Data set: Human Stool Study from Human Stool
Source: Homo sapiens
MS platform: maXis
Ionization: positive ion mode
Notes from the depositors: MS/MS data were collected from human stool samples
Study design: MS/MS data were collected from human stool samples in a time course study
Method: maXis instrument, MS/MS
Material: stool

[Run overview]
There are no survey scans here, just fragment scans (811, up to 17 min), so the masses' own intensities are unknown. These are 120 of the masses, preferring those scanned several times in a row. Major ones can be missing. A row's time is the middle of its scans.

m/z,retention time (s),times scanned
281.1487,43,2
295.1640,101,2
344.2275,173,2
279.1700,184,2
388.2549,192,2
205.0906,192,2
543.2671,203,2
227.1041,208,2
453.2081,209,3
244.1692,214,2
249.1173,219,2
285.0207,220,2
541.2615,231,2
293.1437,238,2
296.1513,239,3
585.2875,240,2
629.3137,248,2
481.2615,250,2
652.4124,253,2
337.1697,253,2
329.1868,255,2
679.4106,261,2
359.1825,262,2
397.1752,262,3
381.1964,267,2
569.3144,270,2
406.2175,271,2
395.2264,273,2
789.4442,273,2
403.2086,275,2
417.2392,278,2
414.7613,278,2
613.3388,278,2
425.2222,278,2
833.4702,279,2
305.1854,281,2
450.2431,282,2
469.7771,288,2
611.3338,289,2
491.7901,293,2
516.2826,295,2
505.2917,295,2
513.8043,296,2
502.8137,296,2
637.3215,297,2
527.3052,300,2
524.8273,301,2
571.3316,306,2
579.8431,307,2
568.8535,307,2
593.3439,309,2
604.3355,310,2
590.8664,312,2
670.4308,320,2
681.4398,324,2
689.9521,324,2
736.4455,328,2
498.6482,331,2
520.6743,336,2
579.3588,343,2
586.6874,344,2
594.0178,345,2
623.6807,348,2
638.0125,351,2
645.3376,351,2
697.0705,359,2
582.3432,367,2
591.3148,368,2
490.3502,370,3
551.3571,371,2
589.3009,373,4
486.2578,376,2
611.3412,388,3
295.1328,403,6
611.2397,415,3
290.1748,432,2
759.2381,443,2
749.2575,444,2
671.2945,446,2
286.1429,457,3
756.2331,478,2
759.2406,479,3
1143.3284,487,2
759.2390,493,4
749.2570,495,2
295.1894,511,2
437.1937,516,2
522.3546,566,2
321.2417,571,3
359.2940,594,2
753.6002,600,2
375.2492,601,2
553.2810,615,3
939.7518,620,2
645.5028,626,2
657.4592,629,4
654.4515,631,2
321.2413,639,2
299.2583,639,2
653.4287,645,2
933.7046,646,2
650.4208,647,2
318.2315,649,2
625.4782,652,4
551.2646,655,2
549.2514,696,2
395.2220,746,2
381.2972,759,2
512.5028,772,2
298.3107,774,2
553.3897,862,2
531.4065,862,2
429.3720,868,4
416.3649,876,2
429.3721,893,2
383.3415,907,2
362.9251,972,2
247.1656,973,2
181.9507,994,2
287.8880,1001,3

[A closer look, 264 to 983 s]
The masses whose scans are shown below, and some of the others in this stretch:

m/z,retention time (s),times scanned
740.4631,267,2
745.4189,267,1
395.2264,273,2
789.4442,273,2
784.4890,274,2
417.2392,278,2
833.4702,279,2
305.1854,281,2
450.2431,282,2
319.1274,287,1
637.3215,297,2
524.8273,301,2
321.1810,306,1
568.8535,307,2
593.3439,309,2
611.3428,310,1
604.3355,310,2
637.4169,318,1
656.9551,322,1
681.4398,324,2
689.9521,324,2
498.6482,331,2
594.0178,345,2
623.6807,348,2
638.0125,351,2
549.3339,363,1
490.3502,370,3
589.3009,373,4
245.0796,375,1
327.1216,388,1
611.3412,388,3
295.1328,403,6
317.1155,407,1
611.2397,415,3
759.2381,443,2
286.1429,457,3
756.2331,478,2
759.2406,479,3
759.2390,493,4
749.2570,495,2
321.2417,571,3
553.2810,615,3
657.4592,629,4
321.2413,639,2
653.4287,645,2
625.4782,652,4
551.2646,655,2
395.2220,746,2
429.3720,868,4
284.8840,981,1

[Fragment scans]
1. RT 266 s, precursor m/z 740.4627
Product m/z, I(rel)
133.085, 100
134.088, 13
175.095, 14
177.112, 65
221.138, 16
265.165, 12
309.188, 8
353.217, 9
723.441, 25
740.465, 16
[M+NH4]+ of C32H66O17; probably HO-PEG16-OH, OCCOCCOCCOCCOCCOCCOCCOCCOCCOCCOCCOCCOCCOCCOCCOCCO or a near isomer. (p = 0.73).
Assigned peaks: 740.465: precursor; 723.441: C32H67O17+ (loss of NH3); 353.217: C16H33O8+; 309.188: C14H29O7+; 265.165: C12H25O6+; 221.138: C10H21O5+; 177.112: C8H17O4+; 175.095: C8H15O4+; 133.085: C6H13O3+
Candidates for C32H66O17 [M+NH4]+, with the chance of each: 47% HO-PEG16-OH, OCCOCCOCCOCCOCCOCCOCCOCCOCCOCCOCCOCCOCCOCCOCCOCCO; 5% CCOC(O)COCCOCCOCCOCCOCCOCCOCCOCCOCCOCCOCCOCCOCCOCCO; 48% not listed

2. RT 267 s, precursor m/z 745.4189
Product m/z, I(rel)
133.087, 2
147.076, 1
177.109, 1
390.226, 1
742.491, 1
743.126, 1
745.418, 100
Elutes with scan 1, and together they fit one molecule, C32H66O17, as [M+NH4]+ there and [M+Na]+ here. [M+Na]+ of C32H66O17; a weak lead is HO-PEG16-OH, OCCOCCOCCOCCOCCOCCOCCOCCOCCOCCOCCOCCOCCOCCOCCOCCO or something close to it. This ion alone may not settle the call. (p = 0.69).
Assigned peaks: 745.418: precursor; 133.087: C6H13O3+

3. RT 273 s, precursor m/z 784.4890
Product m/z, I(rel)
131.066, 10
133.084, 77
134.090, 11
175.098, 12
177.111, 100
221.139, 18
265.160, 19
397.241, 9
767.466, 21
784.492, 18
[M+NH4]+ of C34H70O18; probably HO-PEG17-OH, OCCOCCOCCOCCOCCOCCOCCOCCOCCOCCOCCOCCOCCOCCOCCOCCOCCO or a near isomer. (p = 0.71). Class: Organooxygen compounds.
Assigned peaks: 784.492: precursor; 767.466: C34H71O18+ (loss of NH3); 397.241: C18H37O9+; 265.160: C19H21O+; 221.139: C10H21O5+; 177.111: C8H17O4+; 133.084: C6H13O3+
Candidates for C34H70O18 [M+NH4]+, with the chance of each: 34% HO-PEG17-OH, OCCOCCOCCOCCOCCOCCOCCOCCOCCOCCOCCOCCOCCOCCOCCOCCOCCO; 66% not listed

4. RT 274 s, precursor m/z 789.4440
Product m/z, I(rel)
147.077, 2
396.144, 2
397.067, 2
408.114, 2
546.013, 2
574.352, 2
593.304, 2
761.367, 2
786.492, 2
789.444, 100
Comes out with scan 3, and together they fit one molecule, C34H70O18, as [M+NH4]+ there and [M+Na]+ here. The ion is then C34H70NaO18+.

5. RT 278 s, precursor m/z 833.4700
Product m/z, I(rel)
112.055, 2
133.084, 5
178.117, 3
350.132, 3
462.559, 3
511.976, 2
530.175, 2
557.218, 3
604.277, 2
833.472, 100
Best ion formula, uncertain: C36H74NaO19+. This ion alone may not settle the call.

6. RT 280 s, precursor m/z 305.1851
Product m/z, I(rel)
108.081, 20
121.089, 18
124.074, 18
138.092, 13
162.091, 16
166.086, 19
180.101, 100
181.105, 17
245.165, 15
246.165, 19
Likely formula C17H24N2O3 ([M+H]+, ion C17H25N2O3+). A better scan would help confirm this. (p = 0.72).
Assigned peaks: 245.165: C15H21N2O+ (loss of C2H4O2); 180.101: C10H14NO2+; 166.086: C9H12NO2+; 162.091: C10H12NO+; 138.092: C8H12NO+; 124.074: C7H10NO+; 108.081: C7H10N+

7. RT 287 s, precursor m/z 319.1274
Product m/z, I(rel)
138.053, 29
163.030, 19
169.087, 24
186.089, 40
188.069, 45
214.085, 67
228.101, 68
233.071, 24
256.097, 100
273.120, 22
Best ion formula, uncertain: C16H19N2O5+. (p = 0.53).
Assigned peaks: 273.120: C15H17N2O3+ (loss of CH2O2); 256.097: C15H14NO3+ (loss of CH5NO2); 233.071: C15H9N2O+; 228.101: C14H14NO2+ (loss of C2H5NO3); 214.085: C13H12NO2+; 188.069: C11H10NO2+; 186.089: C12H12NO+; 169.087: C9H13O3+; 138.053: C7H8NO2+

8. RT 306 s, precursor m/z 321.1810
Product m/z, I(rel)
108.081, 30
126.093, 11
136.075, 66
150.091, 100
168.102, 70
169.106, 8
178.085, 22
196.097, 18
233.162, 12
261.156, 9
Likely formula C17H24N2O4 ([M+H]+, ion C17H25N2O4+). (p = 0.85).
Assigned peaks: 261.156: C15H21N2O2+ (loss of C2H4O2); 196.097: C10H14NO3+; 178.085: C10H12NO2+; 168.102: C9H14NO2+; 150.091: C9H12NO+; 136.075: C8H10NO+; 126.093: C7H12NO+; 108.081: C7H10N+

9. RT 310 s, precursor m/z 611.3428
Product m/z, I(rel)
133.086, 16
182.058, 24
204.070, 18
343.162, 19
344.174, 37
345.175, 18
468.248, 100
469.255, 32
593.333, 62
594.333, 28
Likely formula C33H46N4O7 ([M+H]+, ion C33H47N4O7+). A better scan would help confirm this. (p = 0.90).
Assigned peaks: 593.333: C33H45N4O6+ (loss of H2O); 469.255: C28H37O6+; 344.174: C22H22N3O+

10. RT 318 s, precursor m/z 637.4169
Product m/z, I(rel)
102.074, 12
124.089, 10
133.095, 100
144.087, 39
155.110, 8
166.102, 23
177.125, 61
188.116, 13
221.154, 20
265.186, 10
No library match. No formula scored well. Fragments with one fitting formula: 133.095 C5H13N2O2+.

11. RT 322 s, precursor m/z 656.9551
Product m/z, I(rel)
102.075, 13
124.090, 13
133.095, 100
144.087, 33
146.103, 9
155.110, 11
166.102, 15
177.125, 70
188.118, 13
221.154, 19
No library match. No formula scored well. Fragments with one fitting formula: 133.095 C5H13N2O2+.

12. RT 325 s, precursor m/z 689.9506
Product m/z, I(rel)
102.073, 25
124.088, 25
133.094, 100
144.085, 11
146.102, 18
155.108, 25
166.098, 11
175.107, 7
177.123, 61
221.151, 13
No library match. No formula scored well. Fragments with one fitting formula: 155.108 C9H15O2+.

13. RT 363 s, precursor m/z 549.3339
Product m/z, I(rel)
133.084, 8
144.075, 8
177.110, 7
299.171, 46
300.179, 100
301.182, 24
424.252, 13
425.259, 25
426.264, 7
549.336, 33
Best ion formula, uncertain: C32H43N4O4+. What was isolated is the M+2 isotope of that ion. (p = 0.63)

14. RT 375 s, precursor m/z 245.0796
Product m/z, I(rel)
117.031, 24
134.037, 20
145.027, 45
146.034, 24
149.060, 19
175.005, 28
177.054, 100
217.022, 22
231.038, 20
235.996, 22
Best ion formula, uncertain: C12H14NaO4+. This ion alone may not settle the call. Some main peaks are unassigned, so the spectrum may be mixed.

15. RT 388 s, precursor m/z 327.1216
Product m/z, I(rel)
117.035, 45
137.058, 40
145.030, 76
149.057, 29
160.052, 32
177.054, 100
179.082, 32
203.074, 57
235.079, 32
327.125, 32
Likely formula C19H18O5 ([M+H]+, ion C19H19O5+). Some main peaks are unassigned, so the spectrum may be mixed.

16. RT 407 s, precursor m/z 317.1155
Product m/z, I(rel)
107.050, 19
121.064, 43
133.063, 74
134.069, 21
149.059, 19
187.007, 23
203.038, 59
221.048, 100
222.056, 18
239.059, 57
Best ion formula, uncertain: C19H18NaO3+. This ion alone may not settle the call. Some main peaks are unassigned, so the spectrum may be mixed.

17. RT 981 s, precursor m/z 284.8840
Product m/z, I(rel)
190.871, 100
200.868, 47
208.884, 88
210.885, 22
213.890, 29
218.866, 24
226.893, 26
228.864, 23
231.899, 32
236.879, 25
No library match. No formula scored well. Precursor loses CH4S to 236.879, C2H2O3 to 210.885.

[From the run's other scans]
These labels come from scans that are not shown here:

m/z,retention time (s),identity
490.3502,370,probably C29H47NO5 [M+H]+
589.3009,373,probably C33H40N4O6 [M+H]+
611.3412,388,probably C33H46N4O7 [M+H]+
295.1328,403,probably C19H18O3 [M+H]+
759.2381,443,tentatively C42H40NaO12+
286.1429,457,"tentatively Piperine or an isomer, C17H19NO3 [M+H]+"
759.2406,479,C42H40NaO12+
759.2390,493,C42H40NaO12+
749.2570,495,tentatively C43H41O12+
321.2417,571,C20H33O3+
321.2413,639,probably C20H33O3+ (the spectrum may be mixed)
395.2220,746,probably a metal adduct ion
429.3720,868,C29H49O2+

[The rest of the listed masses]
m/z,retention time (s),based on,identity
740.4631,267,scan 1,"likely HO-PEG16-OH or an isomer, C32H66O17 [M+NH4]+, usually a lab contaminant"
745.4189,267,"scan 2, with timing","probably [M+Na]+ of the molecule that gives 740.4631 (likely HO-PEG16-OH or an isomer), usually a lab contaminant"
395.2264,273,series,"probably an ethoxylated polymer, in a series 44.026 Da apart in neutral mass"
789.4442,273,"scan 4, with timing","probably [M+Na]+ of the molecule that gives 784.4890 (likely HO-PEG17-OH or an isomer), usually a lab contaminant"
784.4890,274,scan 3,"likely HO-PEG17-OH or an isomer, C34H70O18 [M+NH4]+, usually a lab contaminant"
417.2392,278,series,"probably an ethoxylated polymer, in a series 44.026 Da apart in neutral mass"
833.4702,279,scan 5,"tentatively C36H74NaO19+, in a PEG-type series, so probably a contaminant"
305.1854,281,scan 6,probably C17H24N2O3 [M+H]+
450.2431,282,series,"probably an ethoxylated polymer, in a series 44.026 Da apart in neutral mass"
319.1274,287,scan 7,tentatively C16H19N2O5+
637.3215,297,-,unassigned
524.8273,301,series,"probably an ethoxylated polymer, in a series 44.026 Da apart in neutral mass"
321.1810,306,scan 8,probably C17H24N2O4 [M+H]+
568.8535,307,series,"probably an ethoxylated polymer, in a series 44.026 Da apart in neutral mass"
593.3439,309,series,"probably an ethoxylated polymer, in a series 44.026 Da apart in neutral mass"
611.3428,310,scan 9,probably C33H46N4O7 [M+H]+
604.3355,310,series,"probably an ethoxylated polymer, in a series 44.026 Da apart in neutral mass"
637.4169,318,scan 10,unassigned
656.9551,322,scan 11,unassigned
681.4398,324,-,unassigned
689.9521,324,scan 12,unassigned
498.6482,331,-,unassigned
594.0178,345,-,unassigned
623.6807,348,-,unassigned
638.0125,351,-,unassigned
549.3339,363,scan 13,perhaps an isotope peak of C32H43N4O4+
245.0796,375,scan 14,tentatively C12H14NaO4+ (the spectrum may be mixed)
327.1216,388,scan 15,probably C19H18O5 [M+H]+ (the spectrum may be mixed)
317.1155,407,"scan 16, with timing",probably [M+Na]+ of the molecule that gives 295.1328 (C19H18O3)
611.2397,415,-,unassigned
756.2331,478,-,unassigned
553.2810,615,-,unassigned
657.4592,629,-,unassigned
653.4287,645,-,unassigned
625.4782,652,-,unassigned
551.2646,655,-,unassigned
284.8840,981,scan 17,unassigned

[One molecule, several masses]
- At 267 s, 2 masses probably come from one molecule, likely HO-PEG16-OH or an isomer (C32H66O17), usually a lab contaminant: 740.4631 [M+NH4]+ and 745.4189 [M+Na]+.
- At 274 s, 2 masses probably come from one molecule, likely HO-PEG17-OH or an isomer (C34H70O18), usually a lab contaminant: 784.4890 [M+NH4]+ and 789.4442 [M+Na]+.
- At 403 s, 2 masses probably come from one molecule, C19H18O3: 295.1328 [M+H]+ and 317.1155 [M+Na]+.